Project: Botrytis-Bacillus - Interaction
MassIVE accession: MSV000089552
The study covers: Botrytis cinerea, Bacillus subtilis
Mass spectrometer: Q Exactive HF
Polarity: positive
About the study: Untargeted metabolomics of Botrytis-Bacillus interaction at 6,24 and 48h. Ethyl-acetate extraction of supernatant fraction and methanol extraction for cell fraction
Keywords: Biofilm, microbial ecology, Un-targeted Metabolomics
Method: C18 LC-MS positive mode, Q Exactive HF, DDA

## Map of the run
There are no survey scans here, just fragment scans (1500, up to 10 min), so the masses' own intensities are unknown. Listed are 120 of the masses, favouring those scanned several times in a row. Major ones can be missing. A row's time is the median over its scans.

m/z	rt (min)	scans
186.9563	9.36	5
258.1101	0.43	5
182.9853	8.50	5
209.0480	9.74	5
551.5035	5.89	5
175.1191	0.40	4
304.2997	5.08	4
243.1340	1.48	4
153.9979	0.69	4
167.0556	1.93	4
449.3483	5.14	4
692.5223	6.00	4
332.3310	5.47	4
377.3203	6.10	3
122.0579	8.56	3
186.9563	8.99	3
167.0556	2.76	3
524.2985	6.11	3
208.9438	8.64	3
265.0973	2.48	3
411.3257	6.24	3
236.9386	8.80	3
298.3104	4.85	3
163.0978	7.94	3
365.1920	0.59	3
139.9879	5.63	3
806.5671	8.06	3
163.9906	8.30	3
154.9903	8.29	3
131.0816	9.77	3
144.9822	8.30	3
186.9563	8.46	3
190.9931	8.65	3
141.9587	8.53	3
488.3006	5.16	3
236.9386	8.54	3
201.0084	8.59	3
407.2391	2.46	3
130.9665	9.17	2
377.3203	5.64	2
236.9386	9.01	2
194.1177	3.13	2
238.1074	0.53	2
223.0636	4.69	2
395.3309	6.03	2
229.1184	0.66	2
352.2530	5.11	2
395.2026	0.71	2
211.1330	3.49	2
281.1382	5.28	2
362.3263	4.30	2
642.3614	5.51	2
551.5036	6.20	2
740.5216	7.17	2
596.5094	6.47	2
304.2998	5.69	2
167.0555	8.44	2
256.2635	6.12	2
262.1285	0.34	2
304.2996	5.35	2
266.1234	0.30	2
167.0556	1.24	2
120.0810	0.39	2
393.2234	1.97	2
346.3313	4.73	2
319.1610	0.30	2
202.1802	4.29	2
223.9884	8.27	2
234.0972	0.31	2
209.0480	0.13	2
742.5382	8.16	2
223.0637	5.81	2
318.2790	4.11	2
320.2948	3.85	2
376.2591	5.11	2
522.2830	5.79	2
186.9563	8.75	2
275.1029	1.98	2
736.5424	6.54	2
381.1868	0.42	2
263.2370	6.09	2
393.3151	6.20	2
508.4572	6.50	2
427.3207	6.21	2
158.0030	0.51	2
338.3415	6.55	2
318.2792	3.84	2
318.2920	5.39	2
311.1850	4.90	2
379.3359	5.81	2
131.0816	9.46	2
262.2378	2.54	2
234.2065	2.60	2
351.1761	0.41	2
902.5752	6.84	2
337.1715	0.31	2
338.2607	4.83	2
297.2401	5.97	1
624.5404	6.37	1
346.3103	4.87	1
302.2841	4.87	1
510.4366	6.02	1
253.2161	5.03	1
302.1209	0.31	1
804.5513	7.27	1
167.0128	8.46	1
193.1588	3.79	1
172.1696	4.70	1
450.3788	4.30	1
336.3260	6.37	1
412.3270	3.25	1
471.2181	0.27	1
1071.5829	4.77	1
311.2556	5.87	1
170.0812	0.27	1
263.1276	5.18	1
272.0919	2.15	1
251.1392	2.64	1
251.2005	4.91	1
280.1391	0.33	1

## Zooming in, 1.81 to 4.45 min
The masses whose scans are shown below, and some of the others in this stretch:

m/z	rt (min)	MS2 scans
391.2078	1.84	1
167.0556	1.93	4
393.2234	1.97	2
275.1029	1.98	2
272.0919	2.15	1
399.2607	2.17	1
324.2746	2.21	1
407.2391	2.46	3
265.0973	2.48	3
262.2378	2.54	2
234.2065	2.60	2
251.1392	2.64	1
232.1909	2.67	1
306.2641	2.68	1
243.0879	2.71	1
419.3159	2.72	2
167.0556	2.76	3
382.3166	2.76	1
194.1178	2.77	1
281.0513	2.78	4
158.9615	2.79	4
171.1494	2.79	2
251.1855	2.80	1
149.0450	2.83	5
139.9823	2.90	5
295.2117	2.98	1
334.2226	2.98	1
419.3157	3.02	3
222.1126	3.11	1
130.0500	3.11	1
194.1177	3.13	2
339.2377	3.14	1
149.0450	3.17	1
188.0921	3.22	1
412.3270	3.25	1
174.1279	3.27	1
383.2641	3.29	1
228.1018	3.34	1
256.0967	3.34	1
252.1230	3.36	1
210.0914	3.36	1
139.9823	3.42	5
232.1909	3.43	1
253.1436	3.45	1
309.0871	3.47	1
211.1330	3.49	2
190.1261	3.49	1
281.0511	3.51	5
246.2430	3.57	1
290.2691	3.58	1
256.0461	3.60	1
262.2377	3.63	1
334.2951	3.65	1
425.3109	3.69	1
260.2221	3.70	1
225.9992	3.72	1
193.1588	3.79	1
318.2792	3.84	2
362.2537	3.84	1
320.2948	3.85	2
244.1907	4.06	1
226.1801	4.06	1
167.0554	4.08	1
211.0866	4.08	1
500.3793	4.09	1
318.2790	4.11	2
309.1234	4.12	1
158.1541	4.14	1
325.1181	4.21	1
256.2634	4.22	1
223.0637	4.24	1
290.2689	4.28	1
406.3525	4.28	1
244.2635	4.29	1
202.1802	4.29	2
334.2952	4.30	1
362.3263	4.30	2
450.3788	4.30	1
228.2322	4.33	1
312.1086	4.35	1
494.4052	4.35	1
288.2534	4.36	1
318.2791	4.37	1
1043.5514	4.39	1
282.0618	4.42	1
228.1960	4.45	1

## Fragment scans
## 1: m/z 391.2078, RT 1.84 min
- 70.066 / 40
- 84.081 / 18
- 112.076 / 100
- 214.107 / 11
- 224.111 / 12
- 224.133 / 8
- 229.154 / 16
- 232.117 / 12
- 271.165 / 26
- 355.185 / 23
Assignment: Low-mass fragments fit 112.076 C6H10NO+, 84.081 C5H10N+, 70.066 C4H8N+. Commonly read as 84.081 (lysine or pipecolate immonium), 70.066 (proline immonium), though other structures fit. No formula scored well. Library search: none.

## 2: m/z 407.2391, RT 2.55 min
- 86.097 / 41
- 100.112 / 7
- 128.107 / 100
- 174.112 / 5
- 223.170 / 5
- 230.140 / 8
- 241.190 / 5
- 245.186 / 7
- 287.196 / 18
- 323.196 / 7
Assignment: Formula candidates: C18H35N2O8+, score 0.50. Under C18H35N2O8+: fragments: 245.186 C12H25N2O3+, 230.140 C11H20NO4+, 223.170 C14H23O2+, 128.107 C7H14NO+, 100.112 C6H14N+, 86.097 C5H12N+. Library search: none.

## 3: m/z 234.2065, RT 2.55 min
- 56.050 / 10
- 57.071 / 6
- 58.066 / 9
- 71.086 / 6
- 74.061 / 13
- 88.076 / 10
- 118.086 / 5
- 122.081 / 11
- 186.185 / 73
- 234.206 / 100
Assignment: [M+H]+ of C12H27NO3; best candidate, uncertain: N,N-bis(2-hydroxyethyl)octan-1-amine oxide, CCCCCCCC[N+]([O-])(CCO)CCO. Confidence 0.53.
Peaks: m/z 234.206 C12H28NO3+ precursor | m/z 186.185 C11H24NO+ | m/z 122.081 C4H12NO3+ | m/z 118.086 C5H12NO2+ | m/z 88.076 C4H10NO+ | m/z 74.061 C3H8NO+ | m/z 71.086 C5H11+ | m/z 58.066 C3H8N+ | m/z 57.071 C4H9+ | m/z 56.050 C3H6N+
Chance of each structure for C12H27NO3 [M+H]+: N,N-bis(2-hydroxyethyl)octan-1-amine oxide, CCCCCCCC[N+]([O-])(CCO)CCO 53% | CCCCC(CC)C[N+]([O-])(CCO)CCO (in silico) 3% | other 44%

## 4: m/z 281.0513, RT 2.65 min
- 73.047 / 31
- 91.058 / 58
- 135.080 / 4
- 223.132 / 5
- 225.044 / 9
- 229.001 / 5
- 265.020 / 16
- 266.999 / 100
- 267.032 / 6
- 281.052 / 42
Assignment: Reads as siloxane background ion. Confidence 0.95.

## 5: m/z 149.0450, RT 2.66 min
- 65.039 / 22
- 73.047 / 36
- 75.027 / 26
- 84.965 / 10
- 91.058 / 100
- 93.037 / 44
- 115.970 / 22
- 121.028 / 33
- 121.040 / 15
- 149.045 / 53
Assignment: Low-mass fragments fit 121.040 C6H5N2O+. No formula scored well. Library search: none.

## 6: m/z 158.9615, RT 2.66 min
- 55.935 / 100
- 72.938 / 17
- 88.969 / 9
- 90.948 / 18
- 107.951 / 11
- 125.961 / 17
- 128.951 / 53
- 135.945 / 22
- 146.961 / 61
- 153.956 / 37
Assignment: Reads as salt cluster ion. Confidence 0.80.

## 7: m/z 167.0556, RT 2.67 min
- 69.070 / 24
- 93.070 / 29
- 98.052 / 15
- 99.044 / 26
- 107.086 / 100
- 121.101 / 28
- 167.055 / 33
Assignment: Low-mass fragments fit 99.044 C5H7O2+. No formula scored well. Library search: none.

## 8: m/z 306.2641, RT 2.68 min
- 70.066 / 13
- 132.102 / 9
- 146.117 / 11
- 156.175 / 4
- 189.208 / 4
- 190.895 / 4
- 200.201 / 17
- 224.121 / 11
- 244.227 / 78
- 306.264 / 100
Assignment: [M+H]+ of C16H35NO4; best candidate, uncertain: 2-[2-[2-(2-hydroxyethoxy)ethyl-octylamino]ethoxy]ethanol, CCCCCCCCN(CCOCCO)CCOCCO. Confidence 0.56.
Peaks: m/z 306.264 C16H36NO4+ precursor | m/z 244.227 C14H30NO2+ | m/z 200.201 C12H26NO+ | m/z 156.175 C10H22N+ | m/z 132.102 C6H14NO2+ | m/z 70.066 C4H8N+
Chance of each structure for C16H35NO4 [M+H]+: 2-[2-[2-(2-hydroxyethoxy)ethyl-octylamino]ethoxy]ethanol, CCCCCCCCN(CCOCCO)CCOCCO 56% | other 44%

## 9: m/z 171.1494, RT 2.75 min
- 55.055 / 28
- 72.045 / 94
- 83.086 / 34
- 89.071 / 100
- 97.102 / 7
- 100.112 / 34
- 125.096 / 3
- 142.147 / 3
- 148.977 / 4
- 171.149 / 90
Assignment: Ion C9H19N2O+, likely [M+H]+ of C9H18N2O; structure open. Confidence 0.88.
Peaks: m/z 171.149 C9H19N2O+ precursor | m/z 100.112 C6H14N+ | m/z 97.102 C7H13+ | m/z 89.071 C3H9N2O+ | m/z 83.086 C6H11+ | m/z 72.045 C3H6NO+ | m/z 55.055 C4H7+
Chance of each structure for C9H18N2O [M+H]+: 3-Cyclohexyl-1,1-dimethylurea, CN(C)C(=O)NC1CCCCC1 27% | other 73%

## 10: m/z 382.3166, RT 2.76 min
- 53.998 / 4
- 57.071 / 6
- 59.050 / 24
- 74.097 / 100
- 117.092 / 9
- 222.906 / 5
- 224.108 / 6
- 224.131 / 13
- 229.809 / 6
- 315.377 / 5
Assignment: Low-mass fragments fit 117.092 C6H13O2+, 74.097 C4H12N+. No formula scored well. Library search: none.

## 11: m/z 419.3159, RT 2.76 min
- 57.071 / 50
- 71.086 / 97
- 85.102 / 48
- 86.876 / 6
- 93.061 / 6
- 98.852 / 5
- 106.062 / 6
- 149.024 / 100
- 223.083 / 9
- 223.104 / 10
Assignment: Ion C26H43O4+, likely [M+H]+ of C26H42O4; structure open. Confidence 0.97. Likely class: Benzene and substituted derivatives.
Peaks: m/z 149.024 C8H5O3+ | m/z 85.102 C6H13+ | m/z 71.086 C5H11+ | m/z 57.071 C4H9+

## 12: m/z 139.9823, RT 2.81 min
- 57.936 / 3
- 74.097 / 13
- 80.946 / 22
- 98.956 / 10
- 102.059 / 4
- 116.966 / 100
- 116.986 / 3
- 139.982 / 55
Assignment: Reads as inorganic or metal-containing ion. Confidence 0.80.

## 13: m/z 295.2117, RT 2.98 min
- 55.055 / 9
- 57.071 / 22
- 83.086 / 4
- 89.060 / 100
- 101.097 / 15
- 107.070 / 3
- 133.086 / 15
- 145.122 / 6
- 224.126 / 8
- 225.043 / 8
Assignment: [M+H]+ of C14H30O6; best candidate, uncertain: 2-[2-[2-[2-(2-butoxyethoxy)ethoxy]ethoxy]ethoxy]ethanol, CCCCOCCOCCOCCOCCOCCO. Confidence 0.68. Likely class: Organooxygen compounds.
Peaks: m/z 133.086 C6H13O3+ | m/z 101.097 C6H13O+ | m/z 89.060 C4H9O2+ | m/z 57.071 C4H9+ | m/z 55.055 C4H7+
Chance of each structure for C14H30O6 [M+H]+: 2-[2-[2-[2-(2-butoxyethoxy)ethoxy]ethoxy]ethoxy]ethanol, CCCCOCCOCCOCCOCCOCCO 68% | other 32%

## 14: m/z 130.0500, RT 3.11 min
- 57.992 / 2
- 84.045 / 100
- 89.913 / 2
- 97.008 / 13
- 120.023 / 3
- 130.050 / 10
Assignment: Ion C5H8NO3+, likely [M+H]+ of C5H7NO3; structure open. Confidence 0.88.
Peaks: m/z 130.050 C5H8NO3+ precursor | m/z 84.045 C4H6NO+

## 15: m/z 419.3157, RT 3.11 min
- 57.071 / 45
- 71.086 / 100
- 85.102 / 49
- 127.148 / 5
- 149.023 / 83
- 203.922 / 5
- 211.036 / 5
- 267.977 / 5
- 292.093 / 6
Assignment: Ion C26H43O4+, likely [M+H]+ of C26H42O4; structure open. Confidence 0.97. Likely class: Benzene and substituted derivatives.
Peaks: m/z 149.023 C8H5O3+ | m/z 127.148 C9H19+ | m/z 85.102 C6H13+ | m/z 71.086 C5H11+ | m/z 57.071 C4H9+

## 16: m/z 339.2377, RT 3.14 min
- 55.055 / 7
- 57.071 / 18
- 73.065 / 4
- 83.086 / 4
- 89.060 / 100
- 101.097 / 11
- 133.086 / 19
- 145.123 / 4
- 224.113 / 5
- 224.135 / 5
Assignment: [M+H]+ of C16H34O7; best candidate, uncertain: CCCCOCCOCCOCCOCCOCCOCCO. Confidence 0.64. Likely class: Organooxygen compounds.
Peaks: m/z 133.086 C6H13O3+ | m/z 101.097 C6H13O+ | m/z 89.060 C4H9O2+ | m/z 73.065 C4H9O+ | m/z 57.071 C4H9+ | m/z 55.055 C4H7+
Chance of each structure for C16H34O7 [M+H]+: CCCCOCCOCCOCCOCCOCCOCCO 64% | CCC(C)C(O)COCCOCCOCCOCCOCCO 4% | other 32%

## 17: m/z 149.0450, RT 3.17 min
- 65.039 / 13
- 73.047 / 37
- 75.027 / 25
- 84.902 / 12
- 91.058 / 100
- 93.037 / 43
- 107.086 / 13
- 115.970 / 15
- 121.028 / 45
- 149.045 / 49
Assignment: No formula scored well. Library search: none.

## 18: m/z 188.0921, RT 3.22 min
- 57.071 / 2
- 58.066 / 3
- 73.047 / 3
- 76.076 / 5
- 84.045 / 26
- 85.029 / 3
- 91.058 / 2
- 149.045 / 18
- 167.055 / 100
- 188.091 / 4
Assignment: Reads as siloxane background ion. Confidence 0.95.

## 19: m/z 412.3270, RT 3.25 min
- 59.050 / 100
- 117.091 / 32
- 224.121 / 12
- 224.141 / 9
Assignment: Ion C20H46NO7+, likely [M+NH4]+ of C20H42O7; structure open. Confidence 0.92. Likely class: Organooxygen compounds. This scan alone may not settle the call.
Peaks: m/z 117.091 C6H13O2+ | m/z 59.050 C3H7O+
Chance of each structure for C20H42O7 [M+NH4]+: CCOC(C)COC(C)COC(C)COC(C)COC(C)COC(C)CO 22% | CCOCC(C)OCC(C)OCC(C)OCC(C)OCC(C)OCC(C)O 18% | other 60%

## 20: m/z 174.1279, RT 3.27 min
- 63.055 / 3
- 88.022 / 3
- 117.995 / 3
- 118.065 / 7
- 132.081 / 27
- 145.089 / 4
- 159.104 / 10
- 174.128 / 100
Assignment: [M+H]+ of C12H15N; best candidate, uncertain: 2,2,4-Trimethyl-1,2-dihydroquinoline, CC1=CC(C)(C)Nc2ccccc21. Confidence 0.66. Likely class: Quinolines and derivatives.
Peaks: m/z 174.128 C12H16N+ precursor | m/z 159.104 C11H13N+• | m/z 145.089 C10H11N+• | m/z 132.081 C9H10N+ | m/z 118.065 C8H8N+
Chance of each structure for C12H15N [M+H]+: 2,2,4-Trimethyl-1,2-dihydroquinoline, CC1=CC(C)(C)Nc2ccccc21 66% | other 34%

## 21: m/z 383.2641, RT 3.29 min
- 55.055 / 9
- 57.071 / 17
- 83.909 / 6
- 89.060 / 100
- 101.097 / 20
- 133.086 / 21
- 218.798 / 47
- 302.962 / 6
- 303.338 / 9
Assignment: [M+H]+ of C18H38O8; best candidate, uncertain: CCCCOCCOCCOCCOCCOCCOCCOCCO. Confidence 0.58. Likely class: Organooxygen compounds.
Peaks: m/z 133.086 C6H13O3+ | m/z 101.097 C6H13O+ | m/z 89.060 C4H9O2+ | m/z 57.071 C4H9+ | m/z 55.055 C4H7+
Chance of each structure for C18H38O8 [M+H]+: CCCCOCCOCCOCCOCCOCCOCCOCCO 58% | other 42%

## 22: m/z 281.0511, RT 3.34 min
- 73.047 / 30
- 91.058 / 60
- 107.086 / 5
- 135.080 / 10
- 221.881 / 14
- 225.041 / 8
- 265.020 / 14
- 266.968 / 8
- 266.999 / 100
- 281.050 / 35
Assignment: Reads as siloxane background ion. Confidence 0.95.

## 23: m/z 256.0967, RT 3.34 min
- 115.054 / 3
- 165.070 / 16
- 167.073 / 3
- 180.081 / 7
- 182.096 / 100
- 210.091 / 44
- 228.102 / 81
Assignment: Ion C15H14NO3+, likely [M+H]+ of C15H13NO3; structure open. Confidence 0.80.
Peaks: m/z 228.102 C14H14NO2+ | m/z 210.091 C14H12NO+ | m/z 182.096 C13H12N+ | m/z 180.081 C13H10N+ | m/z 165.070 C13H9+
Chance of each structure for C15H13NO3 [M+H]+: O=Cc1ccc2n1C(Cc1ccccc1)C(=O)OC2 31% | other 69%

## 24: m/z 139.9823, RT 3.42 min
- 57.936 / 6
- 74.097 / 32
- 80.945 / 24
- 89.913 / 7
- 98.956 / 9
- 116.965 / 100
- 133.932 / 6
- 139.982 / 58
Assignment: Reads as inorganic or metal-containing ion. Confidence 0.80.

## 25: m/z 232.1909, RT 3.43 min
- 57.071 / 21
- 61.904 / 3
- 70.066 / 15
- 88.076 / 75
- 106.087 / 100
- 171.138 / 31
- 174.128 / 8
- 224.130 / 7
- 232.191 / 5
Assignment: [M+H]+ of C12H25NO3, probably N,N-bis(2-hydroxyethyl)octanamide, CCCCCCCC(=O)N(CCO)CCO. Confidence 0.76. Likely class: Fatty Acyls.
Peaks: m/z 232.191 C12H26NO3+ precursor | m/z 171.138 C10H19O2+ | m/z 106.087 C4H12NO2+ | m/z 88.076 C4H10NO+ | m/z 70.066 C4H8N+ | m/z 57.071 C4H9+
Chance of each structure for C12H25NO3 [M+H]+: N,N-bis(2-hydroxyethyl)octanamide, CCCCCCCC(=O)N(CCO)CCO 76% | other 24%

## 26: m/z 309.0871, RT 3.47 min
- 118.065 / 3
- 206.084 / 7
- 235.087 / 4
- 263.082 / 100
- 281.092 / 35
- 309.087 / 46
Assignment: [M+H]+ of C17H12N2O4, probably Flazin, O=C(O)c1cc2c([nH]c3ccccc32)c(-c2ccc(CO)o2)n1. Confidence 0.76.
Peaks: m/z 309.087 C17H13N2O4+ precursor | m/z 281.092 C16H13N2O3+ | m/z 263.082 C16H11N2O2+ | m/z 235.087 C15H11N2O+
Chance of each structure for C17H12N2O4 [M+H]+: Flazin, O=C(O)c1cc2c([nH]c3ccccc32)c(-c2ccc(CO)o2)n1 76% | other 24%

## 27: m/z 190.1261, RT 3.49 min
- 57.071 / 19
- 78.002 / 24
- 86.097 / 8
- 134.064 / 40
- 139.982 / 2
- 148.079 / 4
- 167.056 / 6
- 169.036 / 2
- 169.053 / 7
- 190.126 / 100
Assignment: Ion C9H20NOS+, likely [M+H]+ of C9H19NOS; structure open. Confidence 0.85.
Peaks: m/z 190.126 C9H20NOS+ precursor | m/z 148.079 C6H14NOS+ | m/z 134.064 C5H12NOS+ | m/z 86.097 C5H12N+ | m/z 78.002 CH4NOS+ | m/z 57.071 C4H9+

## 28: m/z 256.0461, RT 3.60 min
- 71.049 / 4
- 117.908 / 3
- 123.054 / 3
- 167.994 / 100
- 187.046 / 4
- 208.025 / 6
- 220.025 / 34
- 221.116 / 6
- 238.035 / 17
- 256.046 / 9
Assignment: Ion C11H14NO2S2+, likely [M+H]+ of C11H13NO2S2; structure open. Confidence 0.97.
Peaks: m/z 256.046 C11H14NO2S2+ precursor | m/z 238.035 C11H12NOS2+ | m/z 220.025 C11H10NS2+ | m/z 167.994 C7H6NS2+
Chance of each structure for C11H13NO2S2 [M+H]+: CC(O)(CO)CSc1nc2ccccc2s1 (in silico) 15% | CC(CO)(CO)N=c1ssc2ccccc12 14% | CC(CO)(CO)n1sc2ccccc2c1=S 9% | other 62%

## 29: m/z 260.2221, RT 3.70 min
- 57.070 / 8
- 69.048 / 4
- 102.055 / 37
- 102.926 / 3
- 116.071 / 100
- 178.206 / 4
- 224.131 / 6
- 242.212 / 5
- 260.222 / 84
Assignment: Ion C14H30NO3+, likely [M+H]+ of C14H29NO3; structure open. Confidence 0.89.
Peaks: m/z 260.222 C14H30NO3+ precursor | m/z 242.212 C14H28NO2+ | m/z 116.071 C5H10NO2+ | m/z 102.055 C4H8NO2+ | m/z 57.070 C4H9+

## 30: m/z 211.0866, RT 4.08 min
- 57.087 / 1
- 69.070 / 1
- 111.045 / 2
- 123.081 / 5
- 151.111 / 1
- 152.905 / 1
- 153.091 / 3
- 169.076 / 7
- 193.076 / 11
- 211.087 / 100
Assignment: Ion C13H11N2O+, likely [M+H]+ of C13H10N2O; structure open. Confidence 0.96.
Peaks: m/z 211.087 C13H11N2O+ precursor | m/z 193.076 C13H9N2+ | m/z 169.076 C11H9N2+
Chance of each structure for C13H10N2O [M+H]+: 1-acetyl beta carboline, CC(=O)c1nccc2c1[nH]c1ccccc12 43% | other 57%

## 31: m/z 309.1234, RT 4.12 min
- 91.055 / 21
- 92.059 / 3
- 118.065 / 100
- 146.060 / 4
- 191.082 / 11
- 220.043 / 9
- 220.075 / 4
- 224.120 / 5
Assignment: Ion C18H17N2O3+, likely [M+H]+ of C18H16N2O3; structure open. Confidence 0.81.
Peaks: m/z 191.082 C10H11N2O2+ | m/z 146.060 C9H8NO+ | m/z 118.065 C8H8N+ | m/z 91.055 C7H7+

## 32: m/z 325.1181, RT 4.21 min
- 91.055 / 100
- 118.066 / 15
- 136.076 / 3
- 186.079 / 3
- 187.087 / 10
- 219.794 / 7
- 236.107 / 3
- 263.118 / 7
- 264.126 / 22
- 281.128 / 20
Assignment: Tentative composition C18H17N2O4+. Confidence 0.70.
Peaks: m/z 264.126 C17H16N2O+• | m/z 263.118 C17H15N2O+ | m/z 187.087 C11H11N2O+ | m/z 118.066 C8H8N+ | m/z 91.055 C7H7+

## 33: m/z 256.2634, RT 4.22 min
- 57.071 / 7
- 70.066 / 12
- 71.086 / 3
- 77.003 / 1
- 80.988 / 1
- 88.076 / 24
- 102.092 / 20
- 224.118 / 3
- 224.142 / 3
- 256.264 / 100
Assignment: Ion formula C16H34NO+; adduct and structure open. Confidence 1.00. Likely class: Organonitrogen compounds.
Peaks: m/z 256.264 C16H34NO+ precursor | m/z 102.092 C5H12NO+ | m/z 88.076 C4H10NO+ | m/z 71.086 C5H11+ | m/z 70.066 C4H8N+ | m/z 57.071 C4H9+

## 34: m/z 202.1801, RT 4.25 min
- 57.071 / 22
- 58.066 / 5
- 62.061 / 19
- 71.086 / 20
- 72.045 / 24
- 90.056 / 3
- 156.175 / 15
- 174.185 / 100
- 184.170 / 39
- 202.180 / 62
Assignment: Ion C11H24NO2+, likely [M+H]+ of C11H23NO2; structure open. Confidence 0.99. Likely class: Carboxylic acids and derivatives.
Peaks: m/z 202.180 C11H24NO2+ precursor | m/z 184.170 C11H22NO+ | m/z 174.185 C10H24NO+ | m/z 156.175 C10H22N+ | m/z 72.045 C3H6NO+ | m/z 71.086 C5H11+ | m/z 62.061 C2H8NO+ | m/z 58.066 C3H8N+ | m/z 57.071 C4H9+
Chance of each structure for C11H23NO2 [M+H]+: CCCCCCCCN(C=O)CCO (in silico) 19% | other 81%

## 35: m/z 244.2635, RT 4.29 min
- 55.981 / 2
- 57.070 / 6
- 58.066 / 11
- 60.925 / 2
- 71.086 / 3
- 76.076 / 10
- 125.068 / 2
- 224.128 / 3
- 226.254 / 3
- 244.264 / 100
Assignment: Ion C15H34NO+, likely [M+H]+ of C15H33NO; structure open. Confidence 0.92.
Peaks: m/z 244.264 C15H34NO+ precursor | m/z 226.254 C15H32N+ | m/z 76.076 C3H10NO+ | m/z 71.086 C5H11+ | m/z 58.066 C3H8N+ | m/z 57.070 C4H9+
Chance of each structure for C15H33NO [M+H]+: 2-[dodecyl(methyl)amino]ethanol, CCCCCCCCCCCCN(C)CCO 16% | other 84%

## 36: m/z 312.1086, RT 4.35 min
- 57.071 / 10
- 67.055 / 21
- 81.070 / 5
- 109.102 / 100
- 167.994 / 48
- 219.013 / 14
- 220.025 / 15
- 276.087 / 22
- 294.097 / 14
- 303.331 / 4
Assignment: Ion C15H22NO2S2+, likely [M+H]+ of C15H21NO2S2; structure open. Confidence 0.71.
Peaks: m/z 167.994 C7H6NS2+ | m/z 109.102 C8H13+ | m/z 81.070 C6H9+ | m/z 67.055 C5H7+ | m/z 57.071 C4H9+
Chance of each structure for C15H21NO2S2 [M+H]+: CC(C)(O)CCC(C)(O)CSc1nc2ccccc2s1 (in silico) 12% | other 88%

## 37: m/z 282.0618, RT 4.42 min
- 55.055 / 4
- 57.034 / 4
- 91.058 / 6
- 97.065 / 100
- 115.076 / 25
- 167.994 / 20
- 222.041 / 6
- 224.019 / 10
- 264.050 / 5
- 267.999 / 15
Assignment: Ion C13H16NO2S2+, likely [M+H]+ of C13H15NO2S2; structure open. Confidence 0.90.
Peaks: m/z 222.041 C11H12NS2+ | m/z 167.994 C7H6NS2+ | m/z 115.076 C6H11O2+ | m/z 97.065 C6H9O+ | m/z 91.058 C4H11S+ | m/z 57.034 C3H5O+
Chance of each structure for C13H15NO2S2 [M+H]+: CC(=O)CC(O)CCSc1nc2ccccc2s1 (in silico) 7% | CC(=O)CC(C)(O)CSc1nc2ccccc2s1 (in silico) 5% | other 88%

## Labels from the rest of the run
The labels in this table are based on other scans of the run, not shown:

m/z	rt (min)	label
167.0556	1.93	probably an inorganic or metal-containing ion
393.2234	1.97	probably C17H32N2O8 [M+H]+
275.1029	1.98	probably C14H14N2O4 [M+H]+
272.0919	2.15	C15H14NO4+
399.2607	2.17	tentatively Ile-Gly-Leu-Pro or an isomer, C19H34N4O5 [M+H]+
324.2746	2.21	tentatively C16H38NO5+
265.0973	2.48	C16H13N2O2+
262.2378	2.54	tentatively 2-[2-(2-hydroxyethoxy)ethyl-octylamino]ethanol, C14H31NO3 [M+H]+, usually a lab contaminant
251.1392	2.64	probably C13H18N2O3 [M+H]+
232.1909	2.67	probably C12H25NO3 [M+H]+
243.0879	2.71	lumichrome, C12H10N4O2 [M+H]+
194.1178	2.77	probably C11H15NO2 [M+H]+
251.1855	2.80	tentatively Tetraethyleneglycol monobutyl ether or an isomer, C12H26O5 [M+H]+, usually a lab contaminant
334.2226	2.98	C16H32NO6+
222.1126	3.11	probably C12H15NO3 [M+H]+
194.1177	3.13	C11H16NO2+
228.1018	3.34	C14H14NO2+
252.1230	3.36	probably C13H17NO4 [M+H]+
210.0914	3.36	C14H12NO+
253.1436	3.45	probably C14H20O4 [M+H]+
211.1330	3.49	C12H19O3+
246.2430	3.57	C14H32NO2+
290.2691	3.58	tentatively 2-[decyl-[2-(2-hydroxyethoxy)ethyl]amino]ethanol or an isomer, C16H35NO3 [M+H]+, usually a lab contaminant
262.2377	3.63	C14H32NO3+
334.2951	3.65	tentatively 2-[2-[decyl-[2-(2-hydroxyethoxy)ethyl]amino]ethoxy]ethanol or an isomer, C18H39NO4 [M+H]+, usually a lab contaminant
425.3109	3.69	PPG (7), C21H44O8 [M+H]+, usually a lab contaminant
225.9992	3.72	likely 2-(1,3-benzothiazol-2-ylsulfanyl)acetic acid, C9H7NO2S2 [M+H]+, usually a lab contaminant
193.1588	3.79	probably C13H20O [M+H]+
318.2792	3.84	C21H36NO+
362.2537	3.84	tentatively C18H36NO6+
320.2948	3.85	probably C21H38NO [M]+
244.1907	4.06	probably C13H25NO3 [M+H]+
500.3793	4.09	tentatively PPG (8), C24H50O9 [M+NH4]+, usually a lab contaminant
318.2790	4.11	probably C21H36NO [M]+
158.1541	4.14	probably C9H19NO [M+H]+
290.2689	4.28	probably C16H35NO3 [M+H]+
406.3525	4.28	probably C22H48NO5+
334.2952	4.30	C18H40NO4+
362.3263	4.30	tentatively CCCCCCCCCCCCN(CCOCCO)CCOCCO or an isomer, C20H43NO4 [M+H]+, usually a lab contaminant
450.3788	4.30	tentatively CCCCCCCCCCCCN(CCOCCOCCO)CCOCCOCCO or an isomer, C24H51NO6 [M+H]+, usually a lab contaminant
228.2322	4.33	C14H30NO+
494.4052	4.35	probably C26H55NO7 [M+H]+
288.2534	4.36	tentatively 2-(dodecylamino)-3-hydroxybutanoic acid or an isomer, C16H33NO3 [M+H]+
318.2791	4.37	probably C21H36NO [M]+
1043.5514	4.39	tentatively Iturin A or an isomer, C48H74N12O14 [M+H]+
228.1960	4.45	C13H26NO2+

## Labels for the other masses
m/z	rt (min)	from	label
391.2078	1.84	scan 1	not assigned
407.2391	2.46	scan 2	not assigned
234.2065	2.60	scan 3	tentatively N,N-bis(2-hydroxyethyl)octan-1-amine oxide, C12H27NO3 [M+H]+, usually a lab contaminant
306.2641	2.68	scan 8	tentatively 2-[2-[2-(2-hydroxyethoxy)ethyl-octylamino]ethoxy]ethanol, C16H35NO4 [M+H]+, usually a lab contaminant
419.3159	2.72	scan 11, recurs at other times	probably C26H42O4 [M+H]+ (perhaps background, or a peak's tail)
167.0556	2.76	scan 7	not assigned
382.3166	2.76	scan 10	not assigned
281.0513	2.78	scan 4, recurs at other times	probably a siloxane background ion (perhaps background, or a peak's tail)
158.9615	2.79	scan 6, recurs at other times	probably a salt cluster ion (perhaps background, or a peak's tail)
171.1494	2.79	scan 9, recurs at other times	probably C9H18N2O [M+H]+ (perhaps background, or a peak's tail)
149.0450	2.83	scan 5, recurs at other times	not assigned (perhaps background, or a peak's tail)
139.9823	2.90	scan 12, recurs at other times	probably an inorganic or metal-containing ion (perhaps background, or a peak's tail)
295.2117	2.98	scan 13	tentatively 2-[2-[2-[2-(2-butoxyethoxy)ethoxy]ethoxy]ethoxy]ethanol, C14H30O6 [M+H]+, usually a lab contaminant
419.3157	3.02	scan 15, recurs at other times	probably C26H42O4 [M+H]+ (perhaps background, or a peak's tail)
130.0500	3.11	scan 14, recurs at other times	probably C5H7NO3 [M+H]+ (perhaps background, or a peak's tail)
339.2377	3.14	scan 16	tentatively CCCCOCCOCCOCCOCCOCCOCCO, C16H34O7 [M+H]+, usually a lab contaminant
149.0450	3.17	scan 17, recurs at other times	not assigned (perhaps background, or a peak's tail)
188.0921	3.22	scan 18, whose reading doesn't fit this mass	not assigned
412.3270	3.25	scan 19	probably C20H42O7 [M+NH4]+
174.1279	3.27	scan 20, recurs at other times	tentatively 2,2,4-Trimethyl-1,2-dihydroquinoline, C12H15N [M+H]+, usually a lab contaminant (perhaps background, or a peak's tail)
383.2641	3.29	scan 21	tentatively CCCCOCCOCCOCCOCCOCCOCCOCCO, C18H38O8 [M+H]+, usually a lab contaminant
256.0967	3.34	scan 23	probably C15H13NO3 [M+H]+
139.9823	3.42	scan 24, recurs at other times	probably an inorganic or metal-containing ion (perhaps background, or a peak's tail)
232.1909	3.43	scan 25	likely N,N-bis(2-hydroxyethyl)octanamide, C12H25NO3 [M+H]+, usually a lab contaminant
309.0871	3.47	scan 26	likely Flazin, C17H12N2O4 [M+H]+
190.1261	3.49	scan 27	probably C9H19NOS [M+H]+
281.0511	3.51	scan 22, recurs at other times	probably a siloxane background ion (perhaps background, or a peak's tail)
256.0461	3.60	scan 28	probably C11H13NO2S2 [M+H]+
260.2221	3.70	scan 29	probably C14H29NO3 [M+H]+
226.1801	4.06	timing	probably [M+H-H2O]+ of the molecule that gives 244.1907 (C13H25NO3)
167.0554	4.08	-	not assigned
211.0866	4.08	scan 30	probably C13H10N2O [M+H]+
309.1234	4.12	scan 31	probably C18H16N2O3 [M+H]+
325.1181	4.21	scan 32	tentatively C18H17N2O4+
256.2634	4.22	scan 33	C16H34NO+
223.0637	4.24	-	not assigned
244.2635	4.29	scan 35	probably C15H33NO [M+H]+
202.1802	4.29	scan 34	probably C11H23NO2 [M+H]+
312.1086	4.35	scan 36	probably C15H21NO2S2 [M+H]+
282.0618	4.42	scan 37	probably C13H15NO2S2 [M+H]+

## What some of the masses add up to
- At 4.06 min, 2 masses probably come from one molecule, C13H25NO3: 244.1907 [M+H]+ and 226.1801 [M+H-H2O]+.